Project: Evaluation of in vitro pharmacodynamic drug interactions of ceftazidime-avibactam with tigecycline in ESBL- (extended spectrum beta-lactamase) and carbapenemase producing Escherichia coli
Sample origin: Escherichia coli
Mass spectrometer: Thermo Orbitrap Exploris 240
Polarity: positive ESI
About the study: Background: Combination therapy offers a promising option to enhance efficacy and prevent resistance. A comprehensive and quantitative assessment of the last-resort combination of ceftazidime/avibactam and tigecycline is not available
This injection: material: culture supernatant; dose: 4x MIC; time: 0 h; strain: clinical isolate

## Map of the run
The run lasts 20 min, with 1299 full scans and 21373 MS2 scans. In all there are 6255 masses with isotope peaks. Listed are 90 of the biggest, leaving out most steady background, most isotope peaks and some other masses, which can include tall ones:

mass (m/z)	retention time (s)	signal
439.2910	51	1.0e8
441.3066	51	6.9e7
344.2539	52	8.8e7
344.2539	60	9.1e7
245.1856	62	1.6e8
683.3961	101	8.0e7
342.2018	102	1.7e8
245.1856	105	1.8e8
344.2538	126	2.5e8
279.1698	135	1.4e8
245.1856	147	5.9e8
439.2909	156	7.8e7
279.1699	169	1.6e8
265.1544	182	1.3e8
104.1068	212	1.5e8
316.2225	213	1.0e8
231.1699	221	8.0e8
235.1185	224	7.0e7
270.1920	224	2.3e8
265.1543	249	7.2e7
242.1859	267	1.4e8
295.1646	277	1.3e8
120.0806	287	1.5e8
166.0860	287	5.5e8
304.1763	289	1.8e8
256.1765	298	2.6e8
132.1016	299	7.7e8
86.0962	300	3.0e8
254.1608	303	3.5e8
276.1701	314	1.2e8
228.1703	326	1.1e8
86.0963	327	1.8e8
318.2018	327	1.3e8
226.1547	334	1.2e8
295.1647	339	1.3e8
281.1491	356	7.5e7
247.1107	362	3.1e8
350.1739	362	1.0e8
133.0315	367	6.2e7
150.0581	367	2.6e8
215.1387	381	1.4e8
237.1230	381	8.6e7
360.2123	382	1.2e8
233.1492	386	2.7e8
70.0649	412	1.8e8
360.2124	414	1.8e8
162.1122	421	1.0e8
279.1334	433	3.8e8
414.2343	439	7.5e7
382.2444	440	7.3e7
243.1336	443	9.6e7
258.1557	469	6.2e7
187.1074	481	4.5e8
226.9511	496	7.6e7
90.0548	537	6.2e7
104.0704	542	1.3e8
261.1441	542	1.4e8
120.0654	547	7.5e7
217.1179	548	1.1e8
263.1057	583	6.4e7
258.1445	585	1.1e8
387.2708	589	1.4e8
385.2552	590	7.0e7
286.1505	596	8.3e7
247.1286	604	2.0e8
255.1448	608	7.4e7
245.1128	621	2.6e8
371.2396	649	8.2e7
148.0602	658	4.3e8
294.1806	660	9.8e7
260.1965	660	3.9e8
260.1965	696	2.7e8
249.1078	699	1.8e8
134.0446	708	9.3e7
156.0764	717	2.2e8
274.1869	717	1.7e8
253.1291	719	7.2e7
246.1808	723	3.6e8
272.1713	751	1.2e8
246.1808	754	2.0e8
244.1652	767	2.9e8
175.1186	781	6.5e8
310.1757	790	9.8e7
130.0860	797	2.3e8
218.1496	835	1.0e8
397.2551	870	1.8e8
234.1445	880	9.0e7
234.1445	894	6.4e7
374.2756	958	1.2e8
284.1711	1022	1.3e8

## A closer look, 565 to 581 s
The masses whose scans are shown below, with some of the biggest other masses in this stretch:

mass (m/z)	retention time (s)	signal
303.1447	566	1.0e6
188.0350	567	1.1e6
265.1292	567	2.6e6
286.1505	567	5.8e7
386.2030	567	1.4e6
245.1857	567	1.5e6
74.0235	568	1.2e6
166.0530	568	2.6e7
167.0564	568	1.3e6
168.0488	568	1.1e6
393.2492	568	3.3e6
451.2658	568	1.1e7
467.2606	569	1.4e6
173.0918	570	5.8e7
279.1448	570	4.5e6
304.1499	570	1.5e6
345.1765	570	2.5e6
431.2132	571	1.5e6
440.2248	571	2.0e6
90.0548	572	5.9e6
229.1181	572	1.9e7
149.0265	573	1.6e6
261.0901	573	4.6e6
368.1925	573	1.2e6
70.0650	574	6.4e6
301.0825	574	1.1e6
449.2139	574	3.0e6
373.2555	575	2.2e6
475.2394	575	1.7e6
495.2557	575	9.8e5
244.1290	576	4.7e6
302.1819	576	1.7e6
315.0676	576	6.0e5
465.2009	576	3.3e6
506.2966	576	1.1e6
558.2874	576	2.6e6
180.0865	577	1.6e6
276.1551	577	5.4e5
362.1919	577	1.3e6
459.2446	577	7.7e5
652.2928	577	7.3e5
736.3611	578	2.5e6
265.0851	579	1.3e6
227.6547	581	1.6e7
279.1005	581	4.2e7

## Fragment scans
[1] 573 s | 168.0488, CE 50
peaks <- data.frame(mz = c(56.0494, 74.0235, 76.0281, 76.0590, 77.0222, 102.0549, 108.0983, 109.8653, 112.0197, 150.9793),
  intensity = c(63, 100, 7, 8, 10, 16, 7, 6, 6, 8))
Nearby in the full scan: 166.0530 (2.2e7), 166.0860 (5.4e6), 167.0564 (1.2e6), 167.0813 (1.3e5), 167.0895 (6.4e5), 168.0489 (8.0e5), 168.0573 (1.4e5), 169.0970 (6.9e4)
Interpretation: By mass alone: 102.0549 C4H8NO2+, 74.0235 C2H4NO2+, 56.0494 C3H6N+.

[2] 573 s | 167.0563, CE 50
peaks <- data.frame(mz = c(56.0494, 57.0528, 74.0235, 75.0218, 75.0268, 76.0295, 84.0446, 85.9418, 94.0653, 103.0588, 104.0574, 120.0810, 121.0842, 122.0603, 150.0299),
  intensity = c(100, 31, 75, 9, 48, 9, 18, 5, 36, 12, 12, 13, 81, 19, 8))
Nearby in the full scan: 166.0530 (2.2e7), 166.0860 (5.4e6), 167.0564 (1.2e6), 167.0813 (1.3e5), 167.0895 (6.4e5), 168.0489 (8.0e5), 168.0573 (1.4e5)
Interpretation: [M+H]+ of C5H11NO3S, probably Methionine sulfoxide, C[S+]([O-])CCC(N)C(=O)O. Confidence 0.81. Likely class: Carboxylic acids and derivatives. What was isolated is the M+1 isotope of that ion.

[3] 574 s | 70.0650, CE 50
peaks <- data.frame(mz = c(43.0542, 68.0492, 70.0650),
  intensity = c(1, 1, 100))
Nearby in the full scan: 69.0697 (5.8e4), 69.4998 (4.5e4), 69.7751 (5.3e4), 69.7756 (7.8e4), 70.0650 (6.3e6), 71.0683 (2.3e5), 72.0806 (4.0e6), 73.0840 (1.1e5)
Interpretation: Composition C4H8N+; not identified further. May be an in-source fragment.

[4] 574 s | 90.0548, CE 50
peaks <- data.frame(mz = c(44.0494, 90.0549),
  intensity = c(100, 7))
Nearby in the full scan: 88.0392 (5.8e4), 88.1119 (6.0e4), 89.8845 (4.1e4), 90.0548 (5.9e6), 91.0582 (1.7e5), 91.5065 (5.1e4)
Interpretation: Ion C3H8NO2+, likely [M+H]+ of C3H7NO2; structure open. A better scan would help confirm this. Confidence 0.71.
Peak formulas, by exact mass: m/z 90.0549 precursor; m/z 44.0494 C2H6N+
Structure candidates for C3H7NO2 [M+H]+, most likely first: Alanine, CC(N)C(=O)O: 31%; beta-Alanine, NCCC(=O)O: 3%; Sarcosine, CNCC(=O)O: 3%; not listed: 63%

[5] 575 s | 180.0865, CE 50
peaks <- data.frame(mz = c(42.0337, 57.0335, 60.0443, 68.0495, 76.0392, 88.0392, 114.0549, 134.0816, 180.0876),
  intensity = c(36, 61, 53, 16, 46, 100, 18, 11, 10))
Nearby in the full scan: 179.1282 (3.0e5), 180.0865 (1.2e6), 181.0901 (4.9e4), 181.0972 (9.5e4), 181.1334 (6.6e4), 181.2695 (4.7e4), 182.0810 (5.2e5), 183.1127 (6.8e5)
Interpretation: [M+H]+ of C6H13NO5, probably Tricine, O=C(O)CNC(CO)(CO)CO. Confidence 0.75. Likely class: Carboxylic acids and derivatives.
Peak formulas, by exact mass: m/z 180.0876 precursor; m/z 134.0816 C5H12NO3+; m/z 114.0549 C5H8NO2+; m/z 88.0392 C3H6NO2+; m/z 76.0392 C2H6NO2+; m/z 68.0495 C4H6N+; m/z 60.0443 C2H6NO+; m/z 57.0335 C3H5O+; m/z 42.0337 C2H4N+
Structure candidates for C6H13NO5 [M+H]+, most likely first: Tricine, O=C(O)CNC(CO)(CO)CO: 75%; 2-amino-3-(2,3-dihydroxypropoxy)propanoic acid, NC(COCC(O)CO)C(=O)O: 5%; not listed: 20%

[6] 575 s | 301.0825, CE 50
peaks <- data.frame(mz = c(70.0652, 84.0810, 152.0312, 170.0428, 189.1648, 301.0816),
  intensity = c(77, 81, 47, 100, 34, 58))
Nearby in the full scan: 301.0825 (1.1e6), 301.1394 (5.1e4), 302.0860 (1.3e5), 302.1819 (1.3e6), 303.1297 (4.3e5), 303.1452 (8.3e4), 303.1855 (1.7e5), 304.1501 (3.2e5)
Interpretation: Ion C10H18N2NaO5S+, likely [M+Na]+ of C10H18N2O5S; structure open. Confidence 0.83. Likely class: Carboxylic acids and derivatives.
Peak formulas, by exact mass: m/z 301.0816 precursor; m/z 170.0428 C5H9NNaO4+; m/z 152.0312 C5H7NNaO3+; m/z 84.0810 C5H10N+; m/z 70.0652 C4H8N+
Structure candidates for C10H18N2O5S [M+Na]+, most likely first: Met-Glu, CSCCC(N)C(=O)NC(CCC(=O)O)C(=O)O: 15%; not listed: 85%

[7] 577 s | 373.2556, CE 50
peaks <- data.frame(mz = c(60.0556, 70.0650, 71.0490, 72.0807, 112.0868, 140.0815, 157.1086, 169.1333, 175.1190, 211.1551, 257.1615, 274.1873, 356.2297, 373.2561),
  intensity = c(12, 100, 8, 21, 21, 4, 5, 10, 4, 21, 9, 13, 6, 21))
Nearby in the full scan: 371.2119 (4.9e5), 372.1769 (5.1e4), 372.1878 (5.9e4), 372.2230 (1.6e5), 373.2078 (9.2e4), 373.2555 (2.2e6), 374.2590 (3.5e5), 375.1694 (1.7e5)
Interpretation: [M+H]+ of C16H32N6O4; a weak lead is Arg-Val-Val, CC(C)C(NC(=O)C(NC(=O)C(N)CCCN=C(N)N)C(C)C)C(=O)O or something close to it. Confidence 0.50.
Peak formulas, by exact mass: m/z 373.2561 precursor; m/z 356.2297 C16H30N5O4+; m/z 274.1873 C11H24N5O3+; m/z 211.1551 C10H19N4O+; m/z 175.1190 C6H15N4O2+; m/z 169.1333 C9H17N2O+; m/z 157.1086 C6H13N4O+; m/z 140.0815 C6H10N3O+; m/z 112.0868 C5H10N3+; m/z 72.0807 C4H10N+; m/z 71.0490 C4H7O+; m/z 70.0650 C4H8N+

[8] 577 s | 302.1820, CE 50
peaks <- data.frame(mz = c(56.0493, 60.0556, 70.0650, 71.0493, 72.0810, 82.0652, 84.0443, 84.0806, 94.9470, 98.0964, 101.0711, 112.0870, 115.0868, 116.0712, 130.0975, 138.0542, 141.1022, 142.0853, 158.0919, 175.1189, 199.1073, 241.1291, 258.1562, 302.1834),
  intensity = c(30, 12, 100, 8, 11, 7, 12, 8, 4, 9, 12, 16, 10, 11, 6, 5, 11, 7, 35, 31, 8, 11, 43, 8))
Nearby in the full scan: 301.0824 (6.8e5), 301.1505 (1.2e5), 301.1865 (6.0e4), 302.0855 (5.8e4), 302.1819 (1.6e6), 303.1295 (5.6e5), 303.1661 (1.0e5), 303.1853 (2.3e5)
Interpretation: Ion C12H24N5O4+, likely [M+H]+ of C12H23N5O4; structure open. Confidence 0.72. Likely class: Carboxylic acids and derivatives.
Peak formulas, by exact mass: m/z 302.1834 precursor; m/z 258.1562 C10H20N5O3+; m/z 241.1291 C10H17N4O3+; m/z 199.1073 C9H15N2O3+; m/z 175.1189 C6H15N4O2+; m/z 158.0919 C6H12N3O2+; m/z 142.0853 C7H12NO2+; m/z 141.1022 C7H13N2O+; m/z 138.0542 C7H8NO2+; m/z 130.0975 C5H12N3O+; m/z 116.0712 C5H10NO2+; m/z 115.0868 C5H11N2O+; m/z 112.0870 C5H10N3+; m/z 101.0711 C4H9N2O+; m/z 98.0964 C6H12N+; m/z 84.0806 C5H10N+; m/z 84.0443 C4H6NO+; m/z 82.0652 C5H8N+; m/z 72.0810 C4H10N+; m/z 71.0493 C4H7O+; m/z 70.0650 C4H8N+; m/z 56.0493 C3H6N+

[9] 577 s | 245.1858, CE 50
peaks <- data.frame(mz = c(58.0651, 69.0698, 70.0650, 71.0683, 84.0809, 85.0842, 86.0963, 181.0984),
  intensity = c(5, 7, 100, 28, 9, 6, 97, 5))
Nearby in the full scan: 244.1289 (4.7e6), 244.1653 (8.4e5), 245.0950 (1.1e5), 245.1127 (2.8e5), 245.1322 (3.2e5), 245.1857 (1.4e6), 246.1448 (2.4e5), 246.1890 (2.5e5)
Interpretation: [M+H]+ of C12H24N2O3; a weak lead is H-Leu-Ile-OH, CCC(C)C(NC(=O)C(N)CC(C)C)C(=O)O or something close to it. Confidence 0.55. Likely class: Carboxylic acids and derivatives.
Peak formulas, by exact mass: m/z 86.0963 C5H12N+; m/z 84.0809 C5H10N+; m/z 70.0650 C4H8N+; m/z 69.0698 C5H9+; m/z 58.0651 C3H8N+

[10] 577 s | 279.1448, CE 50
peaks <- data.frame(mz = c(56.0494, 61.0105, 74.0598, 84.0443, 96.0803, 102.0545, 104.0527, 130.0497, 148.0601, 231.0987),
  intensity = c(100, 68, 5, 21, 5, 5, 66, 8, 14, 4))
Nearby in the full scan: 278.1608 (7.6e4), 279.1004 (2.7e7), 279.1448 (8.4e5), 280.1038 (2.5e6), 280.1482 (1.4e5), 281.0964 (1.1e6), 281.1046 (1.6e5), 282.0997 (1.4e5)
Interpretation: By mass alone: 130.0497 C5H8NO3+, 96.0803 C6H10N+, 84.0443 C4H6NO+, 56.0494 C3H6N+. Often a marker: 84.0443 (glutamate or glutamine fragment); isomers are possible. The spectrum may be mixed.

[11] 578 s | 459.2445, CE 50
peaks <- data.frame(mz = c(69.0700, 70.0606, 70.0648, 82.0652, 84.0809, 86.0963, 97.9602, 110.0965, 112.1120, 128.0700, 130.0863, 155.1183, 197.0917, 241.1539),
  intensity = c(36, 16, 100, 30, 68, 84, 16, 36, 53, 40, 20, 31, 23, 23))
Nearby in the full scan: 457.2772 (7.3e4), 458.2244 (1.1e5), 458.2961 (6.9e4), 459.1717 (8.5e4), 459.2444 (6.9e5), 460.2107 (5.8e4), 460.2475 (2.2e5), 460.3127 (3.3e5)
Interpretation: By mass alone: 130.0863 C6H12NO2+, 128.0700 C6H10NO2+, 112.1120 C7H14N+, 110.0965 C7H12N+, 86.0963 C5H12N+, 84.0809 C5H10N+, 82.0652 C5H8N+, 70.0648 C4H8N+, 69.0700 C5H9+. Often a marker: 86.0963 (leucine or isoleucine immonium), 84.0809 (lysine or pipecolate immonium), 70.0648 (proline immonium); isomers are possible. Formula candidates: C20H35N4O8+ 0.49.

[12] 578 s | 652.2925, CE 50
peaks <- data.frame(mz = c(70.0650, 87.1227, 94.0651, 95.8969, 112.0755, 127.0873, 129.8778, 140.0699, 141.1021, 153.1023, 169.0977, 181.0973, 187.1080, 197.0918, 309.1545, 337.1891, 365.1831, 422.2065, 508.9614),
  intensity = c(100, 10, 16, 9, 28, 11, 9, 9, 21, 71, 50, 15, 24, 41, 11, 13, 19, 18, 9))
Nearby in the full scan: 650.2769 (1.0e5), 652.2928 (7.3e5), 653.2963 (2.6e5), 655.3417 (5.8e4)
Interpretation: By mass alone: 153.1023 C8H13N2O+, 141.1021 C7H13N2O+, 112.0755 C6H10NO+, 94.0651 C6H8N+, 70.0650 C4H8N+. Often a marker: 70.0650 (proline immonium); isomers are possible.

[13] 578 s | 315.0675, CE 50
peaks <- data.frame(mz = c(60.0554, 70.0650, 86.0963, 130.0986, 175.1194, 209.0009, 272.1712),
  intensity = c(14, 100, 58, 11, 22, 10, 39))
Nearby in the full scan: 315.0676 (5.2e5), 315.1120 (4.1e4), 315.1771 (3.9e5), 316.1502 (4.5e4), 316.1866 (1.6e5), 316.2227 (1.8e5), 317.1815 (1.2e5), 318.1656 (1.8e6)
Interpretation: By mass alone: 86.0963 C5H12N+, 70.0650 C4H8N+. Often a marker: 86.0963 (leucine or isoleucine immonium), 70.0650 (proline immonium); isomers are possible.

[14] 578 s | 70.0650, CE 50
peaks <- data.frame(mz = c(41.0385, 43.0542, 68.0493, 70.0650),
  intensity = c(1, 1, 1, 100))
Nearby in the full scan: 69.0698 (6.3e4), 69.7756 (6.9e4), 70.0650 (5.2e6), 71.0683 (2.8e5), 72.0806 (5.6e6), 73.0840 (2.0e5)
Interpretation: Composition C4H8N+; not identified further. May be an in-source fragment. Confidence 0.99.
Peak formulas, by exact mass: m/z 70.0650 precursor; m/z 43.0542 C3H7+; m/z 41.0385 C3H5+

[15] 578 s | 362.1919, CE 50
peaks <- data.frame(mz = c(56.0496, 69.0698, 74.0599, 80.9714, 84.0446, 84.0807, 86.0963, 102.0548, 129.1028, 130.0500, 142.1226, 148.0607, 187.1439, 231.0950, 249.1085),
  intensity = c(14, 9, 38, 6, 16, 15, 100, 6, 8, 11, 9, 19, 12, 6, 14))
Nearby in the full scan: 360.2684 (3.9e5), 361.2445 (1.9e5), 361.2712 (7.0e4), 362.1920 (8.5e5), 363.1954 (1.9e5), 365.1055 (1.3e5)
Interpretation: [M+H]+ of C15H27N3O7; a weak lead is Ile-Thr-Glu, CCC(C)C(N)C(=O)NC(C(=O)NC(CCC(=O)O)C(=O)O)C(C)O or something close to it. Confidence 0.52. Likely class: Polypeptides.
Peak formulas, by exact mass: m/z 249.1085 C9H17N2O6+; m/z 187.1439 C9H19N2O2+; m/z 148.0607 C5H10NO4+; m/z 142.1226 C8H16NO+; m/z 130.0500 C5H8NO3+; m/z 129.1028 C6H13N2O+; m/z 102.0548 C4H8NO2+; m/z 86.0963 C5H12N+; m/z 84.0807 C5H10N+; m/z 84.0446 C4H6NO+; m/z 74.0599 C3H8NO+; m/z 69.0698 C5H9+; m/z 56.0496 C3H6N+
Structure candidates for C15H27N3O7 [M+H]+, most likely first: Ile-Thr-Glu, CCC(C)C(N)C(=O)NC(C(=O)NC(CCC(=O)O)C(=O)O)C(C)O: 36%; Leu-Thr-Glu, CC(C)CC(N)C(=O)NC(C(=O)NC(CCC(=O)O)C(=O)O)C(C)O: 4%; not listed: 60%

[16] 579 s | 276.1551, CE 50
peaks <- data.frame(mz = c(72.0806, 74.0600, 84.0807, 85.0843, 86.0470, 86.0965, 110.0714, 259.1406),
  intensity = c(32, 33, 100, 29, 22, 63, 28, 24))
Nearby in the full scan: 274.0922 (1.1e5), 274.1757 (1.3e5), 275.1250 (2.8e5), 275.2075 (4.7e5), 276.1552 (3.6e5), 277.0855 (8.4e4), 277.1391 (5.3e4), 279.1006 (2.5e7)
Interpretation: Ion C11H22N3O5+, likely [M+H]+ of C11H21N3O5; structure open. Confidence 0.74.
Peak formulas, by exact mass: m/z 110.0714 C5H8N3+; m/z 86.0965 C5H12N+; m/z 84.0807 C5H10N+; m/z 74.0600 C3H8NO+; m/z 72.0806 C4H10N+

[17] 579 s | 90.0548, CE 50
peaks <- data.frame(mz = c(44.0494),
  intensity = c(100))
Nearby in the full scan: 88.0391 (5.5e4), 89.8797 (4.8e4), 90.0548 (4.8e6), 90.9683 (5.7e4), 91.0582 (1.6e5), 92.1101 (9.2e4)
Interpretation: Ion C3H8NO2+, likely [M+H]+ of C3H7NO2; structure open. A better scan would help confirm this. Confidence 0.71.
Peak formulas, by exact mass: m/z 44.0494 C2H6N+
Structure candidates for C3H7NO2 [M+H]+, most likely first: Alanine, CC(N)C(=O)O: 31%; Sarcosine, CNCC(=O)O: 3%; not listed: 66%

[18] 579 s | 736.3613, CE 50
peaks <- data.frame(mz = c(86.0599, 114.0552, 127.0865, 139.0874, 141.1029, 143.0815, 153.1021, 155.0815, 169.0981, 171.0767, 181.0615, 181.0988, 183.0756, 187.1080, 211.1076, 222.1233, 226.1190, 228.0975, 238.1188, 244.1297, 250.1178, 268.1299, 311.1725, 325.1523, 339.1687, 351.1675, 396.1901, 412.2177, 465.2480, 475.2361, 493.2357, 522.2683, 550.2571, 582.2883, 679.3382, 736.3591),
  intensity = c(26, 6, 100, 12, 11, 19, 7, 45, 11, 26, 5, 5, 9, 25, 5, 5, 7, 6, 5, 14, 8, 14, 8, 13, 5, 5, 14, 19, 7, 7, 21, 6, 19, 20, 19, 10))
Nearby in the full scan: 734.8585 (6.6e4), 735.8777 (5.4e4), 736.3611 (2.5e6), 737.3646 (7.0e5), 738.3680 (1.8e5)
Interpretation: Ion C32H50N9O11+, likely [M+H]+ of C32H49N9O11; structure open. Confidence 0.79.
Peak formulas, by exact mass: m/z 736.3591 precursor; m/z 679.3382 C30H47N8O10+; m/z 582.2883 C25H40N7O9+; m/z 550.2571 C19H36N9O10+; m/z 493.2357 C17H33N8O9+; m/z 475.2361 C15H35N6O11+; m/z 396.1901 C20H24N6O3+•; m/z 351.1675 C17H19N8O+; m/z 325.1523 C15H17N8O+; m/z 311.1725 C15H19N8+; m/z 268.1299 C13H14N7+; m/z 250.1178 C12H16N3O3+; m/z 238.1188 C11H16N3O3+; m/z 228.0975 C9H14N3O4+; m/z 226.1190 C10H16N3O3+; m/z 222.1233 C11H16N3O2+; m/z 211.1076 C10H15N2O3+; m/z 187.1080 C8H15N2O3+; m/z 183.0756 C8H11N2O3+; m/z 181.0615 C8H9N2O3+; m/z 171.0767 C7H11N2O3+; m/z 155.0815 C7H11N2O2+; m/z 153.1021 C8H13N2O+; m/z 143.0815 C6H11N2O2+; m/z 141.1029 C7H13N2O+; m/z 139.0874 C7H11N2O+; m/z 127.0865 C6H11N2O+; m/z 114.0552 C5H8NO2+; m/z 86.0599 C4H8NO+
Structure candidates for C32H49N9O11 [M+H]+, most likely first: CC(NC(=O)C1CCCN1C(=O)CNC(=O)C(C)NC(=O)C1CCCN1C(=O)CNC(=O)C1CC(O)CN1C(=O)C1CCCN1C(=O)CN)C(=O)O (in silico): 16%; not listed: 84%

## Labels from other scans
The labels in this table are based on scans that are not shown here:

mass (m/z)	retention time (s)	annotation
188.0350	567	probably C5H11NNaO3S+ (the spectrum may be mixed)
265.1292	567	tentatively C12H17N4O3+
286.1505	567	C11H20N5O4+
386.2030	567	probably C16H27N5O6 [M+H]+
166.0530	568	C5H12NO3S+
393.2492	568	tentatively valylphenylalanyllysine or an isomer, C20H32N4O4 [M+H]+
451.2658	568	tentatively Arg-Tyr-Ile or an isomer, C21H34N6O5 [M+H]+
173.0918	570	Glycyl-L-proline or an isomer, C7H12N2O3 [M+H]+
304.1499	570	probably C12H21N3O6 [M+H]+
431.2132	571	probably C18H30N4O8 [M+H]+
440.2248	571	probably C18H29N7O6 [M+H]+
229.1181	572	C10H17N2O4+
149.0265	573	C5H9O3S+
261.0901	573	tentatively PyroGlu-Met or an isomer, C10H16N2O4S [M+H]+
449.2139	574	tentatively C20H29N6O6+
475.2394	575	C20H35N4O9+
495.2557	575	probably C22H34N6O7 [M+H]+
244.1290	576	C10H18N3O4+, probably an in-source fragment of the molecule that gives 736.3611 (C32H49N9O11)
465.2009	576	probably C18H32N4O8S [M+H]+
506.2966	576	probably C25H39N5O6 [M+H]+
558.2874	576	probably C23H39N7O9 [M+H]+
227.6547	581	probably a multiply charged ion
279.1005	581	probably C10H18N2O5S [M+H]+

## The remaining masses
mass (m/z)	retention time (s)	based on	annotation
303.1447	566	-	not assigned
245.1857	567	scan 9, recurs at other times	tentatively H-Leu-Ile-OH or an isomer, C12H24N2O3 [M+H]+ (perhaps background, or a peak's tail)
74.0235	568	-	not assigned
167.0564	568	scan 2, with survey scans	probably an isotope peak of 166.0530
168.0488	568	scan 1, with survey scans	probably an isotope peak of 166.0530
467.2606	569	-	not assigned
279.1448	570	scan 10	not assigned
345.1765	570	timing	probably [2M+H]+ of the molecule that gives 173.0918 (Glycyl-L-proline or an isomer)
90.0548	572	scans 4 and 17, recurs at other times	probably C3H7NO2 [M+H]+ (perhaps background, or a peak's tail)
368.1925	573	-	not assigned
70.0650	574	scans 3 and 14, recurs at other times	probably C4H8N+ (perhaps background, or a peak's tail)
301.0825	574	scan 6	probably C10H18N2O5S [M+Na]+
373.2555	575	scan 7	tentatively Arg-Val-Val or an isomer, C16H32N6O4 [M+H]+
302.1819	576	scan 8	probably C12H23N5O4 [M+H]+
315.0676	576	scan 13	not assigned
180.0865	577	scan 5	likely Tricine, C6H13NO5 [M+H]+, usually a lab contaminant
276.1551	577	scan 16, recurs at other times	probably C11H21N3O5 [M+H]+ (perhaps background, or a peak's tail)
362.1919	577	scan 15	tentatively Ile-Thr-Glu or an isomer, C15H27N3O7 [M+H]+
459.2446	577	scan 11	not assigned
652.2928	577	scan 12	not assigned
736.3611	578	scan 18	probably C32H49N9O11 [M+H]+
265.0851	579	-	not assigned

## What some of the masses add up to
- At 570 s, 2 masses probably come from one molecule, Glycyl-L-proline or an isomer (C7H12N2O3): 173.0918 [M+H]+ and 345.1765 [2M+H]+.
- At 578 s, 2 masses probably come from one molecule, C32H49N9O11: 736.3611 [M+H]+ and 244.1290 fragment.